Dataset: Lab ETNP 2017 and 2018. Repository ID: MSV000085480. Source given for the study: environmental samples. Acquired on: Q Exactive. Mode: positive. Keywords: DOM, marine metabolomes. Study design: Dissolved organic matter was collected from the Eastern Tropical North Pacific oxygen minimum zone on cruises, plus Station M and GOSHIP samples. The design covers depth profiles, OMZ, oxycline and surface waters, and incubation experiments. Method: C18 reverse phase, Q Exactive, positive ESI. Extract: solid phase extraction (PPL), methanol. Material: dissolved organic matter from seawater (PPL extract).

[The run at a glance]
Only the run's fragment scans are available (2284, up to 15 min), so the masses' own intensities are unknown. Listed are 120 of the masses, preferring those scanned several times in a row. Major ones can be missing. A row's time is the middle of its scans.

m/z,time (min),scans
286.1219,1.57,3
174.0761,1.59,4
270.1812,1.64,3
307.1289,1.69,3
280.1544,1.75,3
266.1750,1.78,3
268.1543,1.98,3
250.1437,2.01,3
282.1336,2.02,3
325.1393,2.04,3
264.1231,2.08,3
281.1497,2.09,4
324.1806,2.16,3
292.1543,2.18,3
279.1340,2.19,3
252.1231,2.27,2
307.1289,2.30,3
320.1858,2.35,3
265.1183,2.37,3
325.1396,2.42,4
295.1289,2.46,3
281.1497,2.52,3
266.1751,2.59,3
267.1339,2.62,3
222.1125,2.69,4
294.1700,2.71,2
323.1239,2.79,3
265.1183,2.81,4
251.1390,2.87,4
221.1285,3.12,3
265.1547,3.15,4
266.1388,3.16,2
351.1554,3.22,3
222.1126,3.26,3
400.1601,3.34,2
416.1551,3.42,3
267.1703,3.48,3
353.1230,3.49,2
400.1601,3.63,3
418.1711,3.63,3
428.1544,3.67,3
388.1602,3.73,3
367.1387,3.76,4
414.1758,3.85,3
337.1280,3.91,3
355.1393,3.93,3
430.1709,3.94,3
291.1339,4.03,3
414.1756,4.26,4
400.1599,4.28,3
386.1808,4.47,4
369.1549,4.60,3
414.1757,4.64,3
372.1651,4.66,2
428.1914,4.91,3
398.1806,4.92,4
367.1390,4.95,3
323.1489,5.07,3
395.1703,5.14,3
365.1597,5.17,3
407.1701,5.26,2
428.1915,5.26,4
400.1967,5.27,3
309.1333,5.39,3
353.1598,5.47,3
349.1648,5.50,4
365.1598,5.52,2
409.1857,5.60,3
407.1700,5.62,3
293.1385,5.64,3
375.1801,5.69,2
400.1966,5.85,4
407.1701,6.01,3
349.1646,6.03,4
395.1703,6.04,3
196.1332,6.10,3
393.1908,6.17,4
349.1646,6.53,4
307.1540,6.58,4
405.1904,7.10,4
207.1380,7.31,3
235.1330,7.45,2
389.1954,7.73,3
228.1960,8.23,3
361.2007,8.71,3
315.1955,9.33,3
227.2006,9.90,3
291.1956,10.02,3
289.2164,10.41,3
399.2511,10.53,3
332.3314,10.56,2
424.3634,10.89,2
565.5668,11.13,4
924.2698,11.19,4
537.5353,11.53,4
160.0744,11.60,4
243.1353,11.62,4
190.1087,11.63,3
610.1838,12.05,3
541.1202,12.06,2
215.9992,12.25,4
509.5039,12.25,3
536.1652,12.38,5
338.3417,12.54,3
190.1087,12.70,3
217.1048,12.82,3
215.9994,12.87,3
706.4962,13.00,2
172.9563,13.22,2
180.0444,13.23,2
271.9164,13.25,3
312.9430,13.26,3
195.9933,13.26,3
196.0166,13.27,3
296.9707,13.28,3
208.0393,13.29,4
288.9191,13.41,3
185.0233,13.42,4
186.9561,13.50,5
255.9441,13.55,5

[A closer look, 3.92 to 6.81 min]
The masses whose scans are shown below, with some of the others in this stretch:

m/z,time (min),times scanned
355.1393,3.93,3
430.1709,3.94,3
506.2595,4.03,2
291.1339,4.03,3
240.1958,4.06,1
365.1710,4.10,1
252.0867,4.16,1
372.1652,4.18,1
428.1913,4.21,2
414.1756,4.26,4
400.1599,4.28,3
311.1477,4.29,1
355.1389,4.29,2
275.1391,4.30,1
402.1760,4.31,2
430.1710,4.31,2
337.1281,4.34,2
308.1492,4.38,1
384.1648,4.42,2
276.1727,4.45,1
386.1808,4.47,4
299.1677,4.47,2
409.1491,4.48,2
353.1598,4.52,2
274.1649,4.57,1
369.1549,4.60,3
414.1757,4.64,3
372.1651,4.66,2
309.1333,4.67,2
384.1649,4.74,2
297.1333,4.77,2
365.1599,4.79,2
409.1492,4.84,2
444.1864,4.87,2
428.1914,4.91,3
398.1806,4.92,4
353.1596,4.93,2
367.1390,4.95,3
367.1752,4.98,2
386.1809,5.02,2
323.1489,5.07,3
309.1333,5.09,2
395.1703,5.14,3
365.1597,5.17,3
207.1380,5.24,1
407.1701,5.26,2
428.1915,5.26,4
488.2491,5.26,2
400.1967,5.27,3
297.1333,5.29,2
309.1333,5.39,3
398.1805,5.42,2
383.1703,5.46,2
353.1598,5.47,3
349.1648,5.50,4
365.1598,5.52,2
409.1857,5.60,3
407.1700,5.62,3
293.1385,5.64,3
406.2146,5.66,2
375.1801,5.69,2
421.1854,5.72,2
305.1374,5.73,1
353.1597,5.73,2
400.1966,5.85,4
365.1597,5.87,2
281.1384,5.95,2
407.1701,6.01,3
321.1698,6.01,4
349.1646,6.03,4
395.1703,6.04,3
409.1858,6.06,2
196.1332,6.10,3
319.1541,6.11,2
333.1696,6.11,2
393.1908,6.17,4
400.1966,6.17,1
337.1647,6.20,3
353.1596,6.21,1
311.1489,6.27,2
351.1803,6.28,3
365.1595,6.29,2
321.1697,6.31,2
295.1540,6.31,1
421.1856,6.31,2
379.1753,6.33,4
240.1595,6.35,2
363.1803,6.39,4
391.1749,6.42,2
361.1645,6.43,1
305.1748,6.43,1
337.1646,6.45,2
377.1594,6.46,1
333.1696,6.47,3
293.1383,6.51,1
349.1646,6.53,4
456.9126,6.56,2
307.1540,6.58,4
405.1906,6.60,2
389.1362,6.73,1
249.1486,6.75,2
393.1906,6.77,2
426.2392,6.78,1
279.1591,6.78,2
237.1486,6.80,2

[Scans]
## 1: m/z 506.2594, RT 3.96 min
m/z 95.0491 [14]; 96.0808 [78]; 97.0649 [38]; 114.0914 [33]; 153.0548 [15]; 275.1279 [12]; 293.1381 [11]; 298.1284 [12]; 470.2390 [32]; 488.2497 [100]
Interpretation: The ion is C23H40NO11+.
Fragment ions:
  95.0491 C6H7O+
  96.0808 C6H10N+
  97.0649 C6H9O+
  114.0914 C6H12NO+
  153.0548 C8H9O3+
  275.1279 C16H19O4+
  298.1284 C14H20NO6+
  470.2390 C23H36NO9+ (2 H2O lost)
  488.2497 C23H38NO10+ (H2O lost)

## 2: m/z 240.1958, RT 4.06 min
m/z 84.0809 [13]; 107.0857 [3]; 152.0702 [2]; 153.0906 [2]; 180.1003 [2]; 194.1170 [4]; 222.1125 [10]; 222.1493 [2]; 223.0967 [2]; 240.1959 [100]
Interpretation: Ion formula probably C14H26NO2+. A better scan would help confirm this.

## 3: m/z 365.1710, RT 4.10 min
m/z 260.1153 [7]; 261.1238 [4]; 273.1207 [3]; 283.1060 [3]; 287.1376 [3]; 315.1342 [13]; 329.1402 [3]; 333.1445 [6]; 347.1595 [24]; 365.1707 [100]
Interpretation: Ion C18H25N2O6+, likely [M+H]+ of C18H24N2O6; structure open.
Fragment ions:
  260.1153 C14H16N2O3+•
  261.1238 C14H17N2O3+
  273.1207 C12H19NO6+•
  283.1060 C13H17NO6+•
  287.1376 C13H21NO6+•
  315.1342 C17H19N2O4+
  333.1445 C17H21N2O5+ (CH4O lost)
  347.1595 C18H23N2O5+ (H2O lost)
  365.1707 C18H25N2O6+ precursor

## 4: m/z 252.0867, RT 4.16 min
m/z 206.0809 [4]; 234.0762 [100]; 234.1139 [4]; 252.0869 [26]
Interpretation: The ion is C12H14NO5+.
Fragment ions:
  234.0762 C12H12NO4+ (H2O lost)
  252.0869 C12H14NO5+ precursor

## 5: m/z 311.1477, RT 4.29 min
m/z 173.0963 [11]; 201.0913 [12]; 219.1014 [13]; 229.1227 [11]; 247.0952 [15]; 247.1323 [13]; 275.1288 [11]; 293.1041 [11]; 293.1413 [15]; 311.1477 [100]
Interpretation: Ion C14H24NaO6+, likely [M+Na]+ of C14H24O6; structure open. A better scan would help confirm this.
Fragment ions:
  173.0963 C12H13O+
  201.0913 C13H13O2+
  219.1014 C13H15O3+
  311.1477 C14H24NaO6+ precursor

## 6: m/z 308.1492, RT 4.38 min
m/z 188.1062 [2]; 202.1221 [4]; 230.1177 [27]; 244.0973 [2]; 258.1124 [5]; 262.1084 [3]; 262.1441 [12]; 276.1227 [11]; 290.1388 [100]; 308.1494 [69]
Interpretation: The ion is C16H22NO5+.
Fragment ions:
  202.1221 C13H16NO+
  230.1177 C14H16NO2+ (C2H6O3 lost)
  258.1124 C15H16NO3+
  262.1441 C15H20NO3+ (CH2O2 lost)
  276.1227 C15H18NO4+ (CH4O lost)
  290.1388 C16H20NO4+ (H2O lost)
  308.1494 C16H22NO5+ precursor

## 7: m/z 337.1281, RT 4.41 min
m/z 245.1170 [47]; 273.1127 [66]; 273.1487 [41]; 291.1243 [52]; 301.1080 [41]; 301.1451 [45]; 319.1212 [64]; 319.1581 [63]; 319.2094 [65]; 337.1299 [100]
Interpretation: The ion is C17H21O7+.
Fragment ions:
  245.1170 C15H17O3+ (C2H4O4 lost)
  273.1127 C16H17O4+ (CH2O2 + H2O lost)
  301.1080 C17H17O5+ (2 H2O lost)
  337.1299 C17H21O7+ precursor

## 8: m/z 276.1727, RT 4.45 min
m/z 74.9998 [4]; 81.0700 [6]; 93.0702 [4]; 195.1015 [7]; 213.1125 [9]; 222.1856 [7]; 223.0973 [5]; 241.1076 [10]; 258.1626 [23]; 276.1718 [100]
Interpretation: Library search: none. No confident formula. Neutral losses: H2O to 258.1626. By mass alone: 93.0702 C7H9+, 81.0700 C6H9+.

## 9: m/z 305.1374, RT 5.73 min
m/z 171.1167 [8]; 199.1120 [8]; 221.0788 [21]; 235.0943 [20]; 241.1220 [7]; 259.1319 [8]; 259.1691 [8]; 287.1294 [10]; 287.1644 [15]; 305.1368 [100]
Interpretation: Ion formula probably C15H22NaO5+.
Fragment ions:
  171.1167 C13H15+
  199.1120 C14H15O+
  221.0788 C10H14NaO4+ (C5H8O lost)
  235.0943 C11H16NaO4+ (C4H6O lost)
  305.1368 C15H22NaO5+ precursor

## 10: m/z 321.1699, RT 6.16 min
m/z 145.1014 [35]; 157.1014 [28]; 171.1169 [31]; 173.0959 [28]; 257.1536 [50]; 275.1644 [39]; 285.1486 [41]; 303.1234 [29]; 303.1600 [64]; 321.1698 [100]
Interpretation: The ion is C18H25O5+.
Fragment ions:
  157.1014 C12H13+
  171.1169 C13H15+
  173.0959 C12H13O+
  257.1536 C17H21O2+ (CH2O2 + H2O lost)
  275.1644 C17H23O3+ (CH2O2 lost)
  285.1486 C18H21O3+ (2 H2O lost)
  303.1600 C18H23O4+ (H2O lost)
  321.1698 C18H25O5+ precursor

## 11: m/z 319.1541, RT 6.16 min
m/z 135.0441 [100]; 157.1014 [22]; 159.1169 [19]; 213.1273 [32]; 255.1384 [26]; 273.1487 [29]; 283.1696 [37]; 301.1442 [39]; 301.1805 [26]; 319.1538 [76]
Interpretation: The ion is C18H23O5+.
Candidates for C18H22O5 [M+H]+, with the chance of each:
  8% Laurycolactone A, CC1=CC(=O)C2(C)C1CC(=O)C1(C)C3C(=O)OC(C3C)C(O)C21
  5% 3-hydroxy-5,17-dioxo-4,5-secoestra-2,10-diene-3-oic acid, CC12CCC3C(=CC=C(O)C(=O)O)C(=O)CCC3C1CCC2=O
  87% something else
Fragment ions:
  135.0441 C8H7O2+
  157.1014 C12H13+
  159.1169 C12H15+
  213.1273 C15H17O+
  255.1384 C17H19O2+ (CH2O2 + H2O lost)
  273.1487 C17H21O3+ (CH2O2 lost)
  301.1442 C18H21O4+ (H2O lost)
  319.1538 C18H23O5+ precursor

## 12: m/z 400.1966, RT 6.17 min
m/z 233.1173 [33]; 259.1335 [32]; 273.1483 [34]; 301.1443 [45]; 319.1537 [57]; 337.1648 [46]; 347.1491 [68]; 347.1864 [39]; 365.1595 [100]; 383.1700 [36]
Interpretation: Ion C19H30NO8+, likely [M+NH4]+ of C19H26O8; structure open.
Fragment ions:
  233.1173 C14H17O3+
  259.1335 C16H19O3+
  273.1483 C17H21O3+
  301.1443 C18H21O4+
  319.1537 C18H23O5+
  337.1648 C18H25O6+ (CH5NO2 lost)
  347.1491 C19H23O6+ (2 H2O + NH3 lost)
  365.1595 C19H25O7+ (H2O + NH3 lost)
  383.1700 C19H27O8+ (NH3 lost)

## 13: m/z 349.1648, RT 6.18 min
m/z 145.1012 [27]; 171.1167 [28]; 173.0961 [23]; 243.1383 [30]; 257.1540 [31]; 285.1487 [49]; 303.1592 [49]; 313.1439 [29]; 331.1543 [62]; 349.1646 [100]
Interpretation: The ion is C19H25O6+.
Fragment ions:
  171.1167 C13H15+
  173.0961 C12H13O+
  243.1383 C16H19O2+
  257.1540 C17H21O2+ (C2H4O4 lost)
  285.1487 C18H21O3+ (CH2O2 + H2O lost)
  303.1592 C18H23O4+ (CH2O2 lost)
  313.1439 C19H21O4+ (2 H2O lost)
  331.1543 C19H23O5+ (H2O lost)
  349.1646 C19H25O6+ precursor

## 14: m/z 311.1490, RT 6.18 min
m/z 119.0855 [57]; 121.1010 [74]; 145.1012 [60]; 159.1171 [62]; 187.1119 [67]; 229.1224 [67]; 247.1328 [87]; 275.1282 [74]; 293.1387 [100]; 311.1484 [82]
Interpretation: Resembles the [M+H]+ spectrum of Verrucarol (CC1=CC2OC3CC(O)C(C)(C2(CO)CC1)C31CO1, m/z 267.1591); the precursor differs by +CO2. Likely C16H22O6, observed as [M+H]+. The link is tentative.
Fragment ions:
  119.0855 C9H11+
  159.1171 C12H15+
  187.1119 C13H15O+
  229.1224 C15H17O2+
  247.1328 C15H19O3+ (CH2O2 + H2O lost)
  275.1282 C16H19O4+ (2 H2O lost)
  293.1387 C16H21O5+ (H2O lost)
  311.1484 C16H23O6+ precursor

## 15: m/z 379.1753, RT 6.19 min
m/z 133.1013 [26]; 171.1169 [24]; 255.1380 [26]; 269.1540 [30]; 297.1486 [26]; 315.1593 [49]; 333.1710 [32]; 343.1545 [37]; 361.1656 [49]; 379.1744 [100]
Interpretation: Ion C20H27O7+, likely [M+H]+ of C20H26O7; structure open.
Fragment ions:
  171.1169 C13H15+
  255.1380 C17H19O2+
  269.1540 C18H21O2+
  297.1486 C19H21O3+
  315.1593 C19H23O4+ (CH2O2 + H2O lost)
  333.1710 C19H25O5+ (CH2O2 lost)
  343.1545 C20H23O5+ (2 H2O lost)
  361.1656 C20H25O6+ (H2O lost)
  379.1744 C20H27O7+ precursor

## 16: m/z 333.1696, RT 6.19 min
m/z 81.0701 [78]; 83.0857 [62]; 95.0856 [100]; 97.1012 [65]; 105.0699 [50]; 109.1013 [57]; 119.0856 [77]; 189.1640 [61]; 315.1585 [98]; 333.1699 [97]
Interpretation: The ion is C19H25O5+.
Fragment ions:
  81.0701 C6H9+
  83.0857 C6H11+
  95.0856 C7H11+
  97.1012 C7H13+
  105.0699 C8H9+
  109.1013 C8H13+
  119.0856 C9H11+
  189.1640 C14H21+
  315.1585 C19H23O4+ (H2O lost)
  333.1699 C19H25O5+ precursor

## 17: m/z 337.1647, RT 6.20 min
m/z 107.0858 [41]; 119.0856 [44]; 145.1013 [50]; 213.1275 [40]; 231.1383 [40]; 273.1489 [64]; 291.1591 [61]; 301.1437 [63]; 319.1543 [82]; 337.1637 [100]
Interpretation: The ion is C18H25O6+.
Fragment ions:
  107.0858 C8H11+
  119.0856 C9H11+
  213.1275 C15H17O+
  231.1383 C15H19O2+
  273.1489 C17H21O3+ (CH2O2 + H2O lost)
  291.1591 C17H23O4+ (CH2O2 lost)
  301.1437 C18H21O4+ (2 H2O lost)
  319.1543 C18H23O5+ (H2O lost)
  337.1637 C18H25O6+ precursor

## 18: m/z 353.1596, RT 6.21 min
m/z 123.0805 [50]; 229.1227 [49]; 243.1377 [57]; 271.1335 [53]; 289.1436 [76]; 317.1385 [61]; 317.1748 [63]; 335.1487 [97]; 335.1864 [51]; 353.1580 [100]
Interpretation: Ion C18H25O7+, likely [M+H]+ of C18H24O7; structure open.
Fragment ions:
  123.0805 C8H11O+
  229.1227 C15H17O2+
  243.1377 C16H19O2+
  271.1335 C17H19O3+
  289.1436 C17H21O4+ (CH2O2 + H2O lost)
  317.1385 C18H21O5+ (2 H2O lost)
  335.1487 C18H23O6+ (H2O lost)
  353.1580 C18H25O7+ precursor

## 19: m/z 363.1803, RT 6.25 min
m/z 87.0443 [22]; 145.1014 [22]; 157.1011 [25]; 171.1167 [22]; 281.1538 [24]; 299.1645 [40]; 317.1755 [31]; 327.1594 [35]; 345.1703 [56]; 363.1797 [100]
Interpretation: Ion C20H27O6+, likely [M+H]+ of C20H26O6; structure open.
Fragment ions:
  87.0443 C4H7O2+
  157.1011 C12H13+
  171.1167 C13H15+
  281.1538 C19H21O2+
  299.1645 C19H23O3+ (CH2O2 + H2O lost)
  317.1755 C19H25O4+ (CH2O2 lost)
  327.1594 C20H23O4+ (2 H2O lost)
  345.1703 C20H25O5+ (H2O lost)
  363.1797 C20H27O6+ precursor

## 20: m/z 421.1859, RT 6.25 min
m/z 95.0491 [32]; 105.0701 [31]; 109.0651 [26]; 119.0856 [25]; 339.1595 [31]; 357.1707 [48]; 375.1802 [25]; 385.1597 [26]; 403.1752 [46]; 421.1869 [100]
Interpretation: The ion is C22H29O8+.
Fragment ions:
  95.0491 C6H7O+
  105.0701 C8H9+
  109.0651 C7H9O+
  119.0856 C9H11+
  339.1595 C21H23O4+
  357.1707 C21H25O5+ (CH2O2 + H2O lost)
  375.1802 C21H27O6+ (CH2O2 lost)
  403.1752 C22H27O7+ (H2O lost)
  421.1869 C22H29O8+ precursor

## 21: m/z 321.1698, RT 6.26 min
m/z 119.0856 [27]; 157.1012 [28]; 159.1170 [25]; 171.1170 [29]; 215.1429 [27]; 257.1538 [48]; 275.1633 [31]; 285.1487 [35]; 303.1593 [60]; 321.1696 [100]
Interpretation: Ion C18H25O5+, likely [M+H]+ of C18H24O5; structure open.
Fragment ions:
  119.0856 C9H11+
  157.1012 C12H13+
  159.1170 C12H15+
  171.1170 C13H15+
  215.1429 C15H19O+
  257.1538 C17H21O2+ (CH2O2 + H2O lost)
  285.1487 C18H21O3+ (2 H2O lost)
  303.1593 C18H23O4+ (H2O lost)
  321.1696 C18H25O5+ precursor

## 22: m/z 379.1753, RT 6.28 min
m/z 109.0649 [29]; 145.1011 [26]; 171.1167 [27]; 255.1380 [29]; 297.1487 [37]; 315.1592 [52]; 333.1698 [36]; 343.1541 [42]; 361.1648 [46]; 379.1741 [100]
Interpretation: Ion C20H27O7+, likely [M+H]+ of C20H26O7; structure open.
Fragment ions:
  109.0649 C7H9O+
  171.1167 C13H15+
  255.1380 C17H19O2+
  297.1487 C19H21O3+
  315.1592 C19H23O4+ (CH2O2 + H2O lost)
  333.1698 C19H25O5+ (CH2O2 lost)
  343.1541 C20H23O5+ (2 H2O lost)
  361.1648 C20H25O6+ (H2O lost)
  379.1741 C20H27O7+ precursor

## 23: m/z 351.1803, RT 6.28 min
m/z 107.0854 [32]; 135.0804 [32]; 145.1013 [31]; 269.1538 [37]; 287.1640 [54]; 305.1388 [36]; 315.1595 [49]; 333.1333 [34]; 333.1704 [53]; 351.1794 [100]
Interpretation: Ion C19H27O6+, likely [M+H]+ of C19H26O6; structure open.
Fragment ions:
  107.0854 C8H11+
  135.0804 C9H11O+
  269.1538 C18H21O2+
  287.1640 C18H23O3+ (CH2O2 + H2O lost)
  305.1388 C17H21O5+ (C2H6O lost)
  315.1595 C19H23O4+ (2 H2O lost)
  333.1704 C19H25O5+ (H2O lost)
  351.1794 C19H27O6+ precursor

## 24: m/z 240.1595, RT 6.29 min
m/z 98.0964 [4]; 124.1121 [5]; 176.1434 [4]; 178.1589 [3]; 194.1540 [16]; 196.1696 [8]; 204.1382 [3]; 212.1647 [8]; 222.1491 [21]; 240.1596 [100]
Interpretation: The ion is C13H22NO3+.
Fragment ions:
  98.0964 C6H12N+
  124.1121 C8H14N+
  176.1434 C12H18N+ (CH2O2 + H2O lost)
  178.1589 C12H20N+ (CH2O3 lost)
  194.1540 C12H20NO+ (CH2O2 lost)
  196.1696 C12H22NO+ (CO2 lost)
  204.1382 C13H18NO+ (2 H2O lost)
  212.1647 C12H22NO2+ (CO lost)
  222.1491 C13H20NO2+ (H2O lost)
  240.1596 C13H22NO3+ precursor

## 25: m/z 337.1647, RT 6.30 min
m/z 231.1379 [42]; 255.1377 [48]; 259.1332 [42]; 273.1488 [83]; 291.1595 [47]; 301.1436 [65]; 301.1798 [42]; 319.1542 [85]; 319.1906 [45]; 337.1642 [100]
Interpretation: The ion is C18H25O6+.
Fragment ions:
  231.1379 C15H19O2+
  255.1377 C17H19O2+
  259.1332 C16H19O3+ (C2H6O3 lost)
  273.1488 C17H21O3+ (CH2O2 + H2O lost)
  291.1595 C17H23O4+ (CH2O2 lost)
  301.1436 C18H21O4+ (2 H2O lost)
  319.1542 C18H23O5+ (H2O lost)
  337.1642 C18H25O6+ precursor

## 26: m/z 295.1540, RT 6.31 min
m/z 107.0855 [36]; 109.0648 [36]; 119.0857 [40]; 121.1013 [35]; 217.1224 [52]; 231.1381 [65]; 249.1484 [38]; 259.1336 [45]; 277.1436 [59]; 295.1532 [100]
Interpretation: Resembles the [M+H]+ spectrum of 8-hydroxy-11-(hydroxymethyl)-1,5,11-trimethyltricyclo[6.2.1.02,6]undec-2-en-9-one (CC1CC=C2C1CC1(O)C(=O)CC2(C)C1(C)CO, m/z 251.1642); the precursor differs by +CO2. Ion C16H23O5+, neutral C16H22O5. The scaffold is a hypothesis.
Fragment ions:
  107.0855 C8H11+
  109.0648 C7H9O+
  119.0857 C9H11+
  217.1224 C14H17O2+ (C2H6O3 lost)
  231.1381 C15H19O2+ (CH2O2 + H2O lost)
  249.1484 C15H21O3+ (CH2O2 lost)
  259.1336 C16H19O3+ (2 H2O lost)
  277.1436 C16H21O4+ (H2O lost)
  295.1532 C16H23O5+ precursor

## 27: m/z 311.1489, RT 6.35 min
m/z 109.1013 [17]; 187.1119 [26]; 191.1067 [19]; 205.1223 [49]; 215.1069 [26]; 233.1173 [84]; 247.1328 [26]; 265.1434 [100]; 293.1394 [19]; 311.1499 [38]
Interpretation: Ion C16H23O6+, likely [M+H]+ of C16H22O6; structure open.
Fragment ions:
  109.1013 C8H13+
  187.1119 C13H15O+
  191.1067 C12H15O2+
  205.1223 C13H17O2+
  215.1069 C14H15O2+
  233.1173 C14H17O3+ (C2H6O3 lost)
  247.1328 C15H19O3+ (CH2O2 + H2O lost)
  265.1434 C15H21O4+ (CH2O2 lost)
  293.1394 C16H21O5+ (H2O lost)
  311.1499 C16H23O6+ precursor

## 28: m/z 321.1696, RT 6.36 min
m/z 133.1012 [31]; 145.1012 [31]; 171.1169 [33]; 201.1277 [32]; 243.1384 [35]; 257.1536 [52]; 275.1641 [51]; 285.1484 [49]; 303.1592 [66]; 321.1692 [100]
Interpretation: Ion C18H25O5+, likely [M+H]+ of C18H24O5; structure open.
Fragment ions:
  171.1169 C13H15+
  201.1277 C14H17O+
  243.1384 C16H19O2+ (C2H6O3 lost)
  257.1536 C17H21O2+ (CH2O2 + H2O lost)
  275.1641 C17H23O3+ (CH2O2 lost)
  285.1484 C18H21O3+ (2 H2O lost)
  303.1592 C18H23O4+ (H2O lost)
  321.1692 C18H25O5+ precursor

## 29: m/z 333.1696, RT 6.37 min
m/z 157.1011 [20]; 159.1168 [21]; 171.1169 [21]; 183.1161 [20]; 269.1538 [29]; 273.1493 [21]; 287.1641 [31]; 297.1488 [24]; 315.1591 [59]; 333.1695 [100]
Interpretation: The ion is C19H25O5+.
Fragment ions:
  157.1011 C12H13+
  159.1168 C12H15+
  171.1169 C13H15+
  183.1161 C14H15+
  269.1538 C18H21O2+ (CH2O2 + H2O lost)
  273.1493 C17H21O3+ (C2H4O2 lost)
  287.1641 C18H23O3+ (CH2O2 lost)
  297.1488 C19H21O3+ (2 H2O lost)
  315.1591 C19H23O4+ (H2O lost)
  333.1695 C19H25O5+ precursor

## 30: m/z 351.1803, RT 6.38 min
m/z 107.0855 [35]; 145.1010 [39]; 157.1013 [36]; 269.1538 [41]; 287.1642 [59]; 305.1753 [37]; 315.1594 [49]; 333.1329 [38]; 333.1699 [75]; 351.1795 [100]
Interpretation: Ion C19H27O6+, likely [M+H]+ of C19H26O6; structure open.
Fragment ions:
  107.0855 C8H11+
  157.1013 C12H13+
  269.1538 C18H21O2+
  287.1642 C18H23O3+ (CH2O2 + H2O lost)
  305.1753 C18H25O4+ (CH2O2 lost)
  315.1594 C19H23O4+ (2 H2O lost)
  333.1699 C19H25O5+ (H2O lost)
  351.1795 C19H27O6+ precursor

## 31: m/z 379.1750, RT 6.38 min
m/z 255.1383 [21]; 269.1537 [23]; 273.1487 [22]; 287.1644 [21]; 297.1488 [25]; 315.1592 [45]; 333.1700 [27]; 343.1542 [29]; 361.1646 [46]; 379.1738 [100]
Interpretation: The ion is C20H27O7+.
Fragment ions:
  255.1383 C17H19O2+
  269.1537 C18H21O2+
  273.1487 C17H21O3+
  287.1644 C18H23O3+ (C2H4O4 lost)
  297.1488 C19H21O3+
  315.1592 C19H23O4+ (CH2O2 + H2O lost)
  333.1700 C19H25O5+ (CH2O2 lost)
  343.1542 C20H23O5+ (2 H2O lost)
  361.1646 C20H25O6+ (H2O lost)
  379.1738 C20H27O7+ precursor

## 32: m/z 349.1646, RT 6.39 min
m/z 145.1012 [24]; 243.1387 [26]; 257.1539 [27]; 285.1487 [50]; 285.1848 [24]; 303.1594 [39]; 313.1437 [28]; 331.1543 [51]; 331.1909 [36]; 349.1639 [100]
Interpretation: Ion C19H25O6+, likely [M+H]+ of C19H24O6; structure open.
Fragment ions:
  243.1387 C16H19O2+
  257.1539 C17H21O2+ (C2H4O4 lost)
  285.1487 C18H21O3+ (CH2O2 + H2O lost)
  303.1594 C18H23O4+ (CH2O2 lost)
  313.1437 C19H21O4+ (2 H2O lost)
  331.1543 C19H23O5+ (H2O lost)
  349.1639 C19H25O6+ precursor

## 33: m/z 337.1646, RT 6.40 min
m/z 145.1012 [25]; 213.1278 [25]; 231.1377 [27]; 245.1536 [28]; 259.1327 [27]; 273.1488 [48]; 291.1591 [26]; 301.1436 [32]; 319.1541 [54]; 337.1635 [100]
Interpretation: The ion is C18H25O6+.
Fragment ions:
  213.1278 C15H17O+
  231.1377 C15H19O2+
  245.1536 C16H21O2+ (C2H4O4 lost)
  259.1327 C16H19O3+ (C2H6O3 lost)
  273.1488 C17H21O3+ (CH2O2 + H2O lost)
  291.1591 C17H23O4+ (CH2O2 lost)
  301.1436 C18H21O4+ (2 H2O lost)
  319.1541 C18H23O5+ (H2O lost)
  337.1635 C18H25O6+ precursor

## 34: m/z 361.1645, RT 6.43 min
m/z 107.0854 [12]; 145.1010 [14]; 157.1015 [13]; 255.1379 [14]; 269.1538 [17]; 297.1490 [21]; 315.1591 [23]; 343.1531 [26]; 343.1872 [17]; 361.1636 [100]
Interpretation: The ion is C20H25O6+.
Fragment ions:
  107.0854 C8H11+
  157.1015 C12H13+
  255.1379 C17H19O2+
  269.1538 C18H21O2+ (C2H4O4 lost)
  297.1490 C19H21O3+ (CH2O2 + H2O lost)
  315.1591 C19H23O4+ (CH2O2 lost)
  343.1531 C20H23O5+ (H2O lost)
  361.1636 C20H25O6+ precursor

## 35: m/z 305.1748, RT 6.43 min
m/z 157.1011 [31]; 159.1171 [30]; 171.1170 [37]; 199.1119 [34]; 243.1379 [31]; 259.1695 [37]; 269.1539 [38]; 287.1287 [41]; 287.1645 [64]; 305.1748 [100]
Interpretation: The ion is C18H25O4+.
Fragment ions:
  157.1011 C12H13+
  159.1171 C12H15+
  171.1170 C13H15+
  199.1119 C14H15O+
  243.1379 C16H19O2+ (C2H6O2 lost)
  259.1695 C17H23O2+ (CH2O2 lost)
  269.1539 C18H21O2+ (2 H2O lost)
  287.1645 C18H23O3+ (H2O lost)
  305.1748 C18H25O4+ precursor

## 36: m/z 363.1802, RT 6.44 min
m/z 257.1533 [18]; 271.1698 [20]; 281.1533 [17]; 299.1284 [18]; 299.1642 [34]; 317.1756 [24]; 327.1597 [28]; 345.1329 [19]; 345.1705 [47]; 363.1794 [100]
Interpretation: Ion C20H27O6+, likely [M+H]+ of C20H26O6; structure open.
Fragment ions:
  257.1533 C17H21O2+
  271.1698 C18H23O2+ (C2H4O4 lost)
  281.1533 C19H21O2+
  299.1284 C18H19O4+
  299.1642 C19H23O3+ (CH2O2 + H2O lost)
  317.1756 C19H25O4+ (CH2O2 lost)
  327.1597 C20H23O4+ (2 H2O lost)
  345.1705 C20H25O5+ (H2O lost)
  363.1794 C20H27O6+ precursor

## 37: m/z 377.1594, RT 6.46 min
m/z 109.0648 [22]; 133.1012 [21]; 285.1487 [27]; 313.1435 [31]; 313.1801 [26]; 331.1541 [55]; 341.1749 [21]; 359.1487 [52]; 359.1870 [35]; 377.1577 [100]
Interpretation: The ion is C20H25O7+.
Fragment ions:
  109.0648 C7H9O+
  285.1487 C18H21O3+ (C2H4O4 lost)
  313.1435 C19H21O4+ (CH2O2 + H2O lost)
  331.1541 C19H23O5+ (CH2O2 lost)
  359.1487 C20H23O6+ (H2O lost)
  377.1577 C20H25O7+ precursor

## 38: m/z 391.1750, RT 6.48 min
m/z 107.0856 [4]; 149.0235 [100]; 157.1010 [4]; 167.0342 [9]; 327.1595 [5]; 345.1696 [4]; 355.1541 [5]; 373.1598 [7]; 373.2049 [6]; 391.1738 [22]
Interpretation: Ion C21H27O7+, likely [M+H]+ of C21H26O7; structure open.
Fragment ions:
  149.0235 C8H5O3+
  157.1010 C12H13+
  167.0342 C8H7O4+
  327.1595 C20H23O4+ (CH2O2 + H2O lost)
  345.1696 C20H25O5+ (CH2O2 lost)
  355.1541 C21H23O5+ (2 H2O lost)
  391.1738 C21H27O7+ precursor

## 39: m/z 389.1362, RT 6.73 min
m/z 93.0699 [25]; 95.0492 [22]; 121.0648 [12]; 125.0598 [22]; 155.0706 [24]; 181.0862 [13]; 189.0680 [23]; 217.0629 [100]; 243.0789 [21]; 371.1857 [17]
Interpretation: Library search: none. Tentative formulas, best first: C17H26O8P+, score 0.70. If right, neutral C17H25O8P, [M+H]+. If C17H26O8P+: fragments: 243.0789 C11H16O4P+, 217.0629 C9H14O4P+, 189.0680 C8H14O3P+, 181.0862 C10H13O3+, 155.0706 C8H11O3+, 125.0598 C7H9O2+, 121.0648 C8H9O+, 95.0492 C6H7O+, 93.0699 C7H9+. Neutral losses: C6H10O4 to 243.0789.

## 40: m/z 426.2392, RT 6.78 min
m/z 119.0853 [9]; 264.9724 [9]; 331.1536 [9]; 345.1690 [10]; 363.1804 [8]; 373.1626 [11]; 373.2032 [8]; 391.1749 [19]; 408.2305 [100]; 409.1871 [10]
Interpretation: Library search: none. Tentative formulas, best first: C22H37NO5P+, score 0.57. If right, neutral C22H36NO5P, [M+H]+. If C22H37NO5P+: assigned ions: 408.2305 C22H35NO4P+, 119.0853 C9H11+.

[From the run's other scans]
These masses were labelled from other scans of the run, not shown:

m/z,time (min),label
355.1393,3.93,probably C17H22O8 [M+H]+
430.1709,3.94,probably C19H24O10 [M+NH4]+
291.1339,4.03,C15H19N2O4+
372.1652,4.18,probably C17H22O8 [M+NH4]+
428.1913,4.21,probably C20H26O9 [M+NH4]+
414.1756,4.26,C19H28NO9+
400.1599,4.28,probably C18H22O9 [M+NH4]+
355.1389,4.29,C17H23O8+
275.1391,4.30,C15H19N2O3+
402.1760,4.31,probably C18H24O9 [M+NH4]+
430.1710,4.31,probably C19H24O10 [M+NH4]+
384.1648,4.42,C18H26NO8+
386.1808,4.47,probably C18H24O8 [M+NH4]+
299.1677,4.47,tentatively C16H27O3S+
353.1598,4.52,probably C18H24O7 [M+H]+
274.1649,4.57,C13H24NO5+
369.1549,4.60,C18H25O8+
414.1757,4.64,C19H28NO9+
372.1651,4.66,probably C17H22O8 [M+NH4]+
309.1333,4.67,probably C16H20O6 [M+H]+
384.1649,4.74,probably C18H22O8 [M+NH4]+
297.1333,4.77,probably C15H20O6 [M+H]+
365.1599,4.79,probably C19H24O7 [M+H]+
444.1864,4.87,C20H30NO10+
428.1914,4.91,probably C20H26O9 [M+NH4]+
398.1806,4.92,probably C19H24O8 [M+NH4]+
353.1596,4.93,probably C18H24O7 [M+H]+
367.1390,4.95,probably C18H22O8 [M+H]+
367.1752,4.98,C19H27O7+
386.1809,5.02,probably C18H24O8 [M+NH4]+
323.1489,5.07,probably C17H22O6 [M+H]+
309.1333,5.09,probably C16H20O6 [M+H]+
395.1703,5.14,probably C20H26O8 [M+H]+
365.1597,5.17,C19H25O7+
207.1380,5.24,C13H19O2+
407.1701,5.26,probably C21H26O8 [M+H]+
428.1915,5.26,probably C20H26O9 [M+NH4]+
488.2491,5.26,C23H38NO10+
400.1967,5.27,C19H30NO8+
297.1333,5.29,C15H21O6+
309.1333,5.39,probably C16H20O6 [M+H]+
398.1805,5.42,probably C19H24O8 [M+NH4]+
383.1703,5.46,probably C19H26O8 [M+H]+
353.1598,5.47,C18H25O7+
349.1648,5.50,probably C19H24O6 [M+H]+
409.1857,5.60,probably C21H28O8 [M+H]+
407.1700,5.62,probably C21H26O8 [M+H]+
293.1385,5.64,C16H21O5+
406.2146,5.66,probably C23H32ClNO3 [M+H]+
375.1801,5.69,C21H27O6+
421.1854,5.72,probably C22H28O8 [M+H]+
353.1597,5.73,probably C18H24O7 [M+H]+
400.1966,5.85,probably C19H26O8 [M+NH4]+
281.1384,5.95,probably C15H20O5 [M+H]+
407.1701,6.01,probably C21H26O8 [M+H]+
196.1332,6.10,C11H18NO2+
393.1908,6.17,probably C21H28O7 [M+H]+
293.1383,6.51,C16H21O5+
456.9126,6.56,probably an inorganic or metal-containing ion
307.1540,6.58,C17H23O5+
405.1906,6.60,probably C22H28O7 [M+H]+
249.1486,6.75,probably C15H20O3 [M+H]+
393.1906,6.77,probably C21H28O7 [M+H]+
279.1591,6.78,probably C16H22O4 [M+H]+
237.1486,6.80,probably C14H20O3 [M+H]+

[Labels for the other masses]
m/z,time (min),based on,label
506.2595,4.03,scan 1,C23H40NO11+
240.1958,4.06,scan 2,tentatively C14H26NO2+
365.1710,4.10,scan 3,probably C18H24N2O6 [M+H]+
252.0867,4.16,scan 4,C12H14NO5+
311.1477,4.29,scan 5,probably C14H24O6 [M+Na]+
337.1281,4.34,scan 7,C17H21O7+
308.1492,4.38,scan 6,C16H22NO5+
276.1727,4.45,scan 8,unknown
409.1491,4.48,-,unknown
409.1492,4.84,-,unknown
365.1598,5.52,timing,probably [M+H-H2O]+ of the molecule that gives 383.1703 (C19H26O8)
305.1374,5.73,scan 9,tentatively C15H22NaO5+
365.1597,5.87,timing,probably [M+H-H2O]+ of the molecule that gives 400.1966 (C19H26O8)
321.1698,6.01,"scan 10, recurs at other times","C18H25O5+ (perhaps background, or a peak's tail)"
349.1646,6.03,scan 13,C19H25O6+
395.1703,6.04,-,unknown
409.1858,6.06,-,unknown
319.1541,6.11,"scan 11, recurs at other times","C18H23O5+ (perhaps background, or a peak's tail)"
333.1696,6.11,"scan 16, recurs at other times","C19H25O5+ (perhaps background, or a peak's tail)"
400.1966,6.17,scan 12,probably C19H26O8 [M+NH4]+
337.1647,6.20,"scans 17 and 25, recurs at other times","C18H25O6+ (perhaps background, or a peak's tail)"
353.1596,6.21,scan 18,probably C18H24O7 [M+H]+
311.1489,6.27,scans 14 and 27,probably C16H22O6 [M+H]+
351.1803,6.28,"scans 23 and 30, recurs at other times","probably C19H26O6 [M+H]+ (perhaps background, or a peak's tail)"
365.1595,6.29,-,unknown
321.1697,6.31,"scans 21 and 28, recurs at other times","probably C18H24O5 [M+H]+ (perhaps background, or a peak's tail)"
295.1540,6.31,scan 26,probably C16H22O5 [M+H]+
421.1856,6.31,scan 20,C22H29O8+
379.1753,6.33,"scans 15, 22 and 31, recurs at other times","probably C20H26O7 [M+H]+ (perhaps background, or a peak's tail)"
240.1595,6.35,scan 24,C13H22NO3+
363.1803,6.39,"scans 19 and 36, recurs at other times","probably C20H26O6 [M+H]+ (perhaps background, or a peak's tail)"
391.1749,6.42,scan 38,probably C21H26O7 [M+H]+
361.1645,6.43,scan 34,C20H25O6+
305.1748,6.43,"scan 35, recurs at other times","C18H25O4+ (perhaps background, or a peak's tail)"
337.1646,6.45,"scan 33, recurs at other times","C18H25O6+ (perhaps background, or a peak's tail)"
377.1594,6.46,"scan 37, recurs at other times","C20H25O7+ (perhaps background, or a peak's tail)"
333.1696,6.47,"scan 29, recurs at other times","C19H25O5+ (perhaps background, or a peak's tail)"
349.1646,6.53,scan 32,probably C19H24O6 [M+H]+
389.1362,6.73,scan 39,unknown
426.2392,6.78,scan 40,unknown

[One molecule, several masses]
- At 5.46 min, 2 masses probably come from one molecule, C19H26O8: 383.1703 [M+H]+ and 365.1598 [M+H-H2O]+.
- At 5.85 min, 2 masses probably come from one molecule, C19H26O8: 400.1966 [M+NH4]+ and 365.1597 [M+H-H2O]+.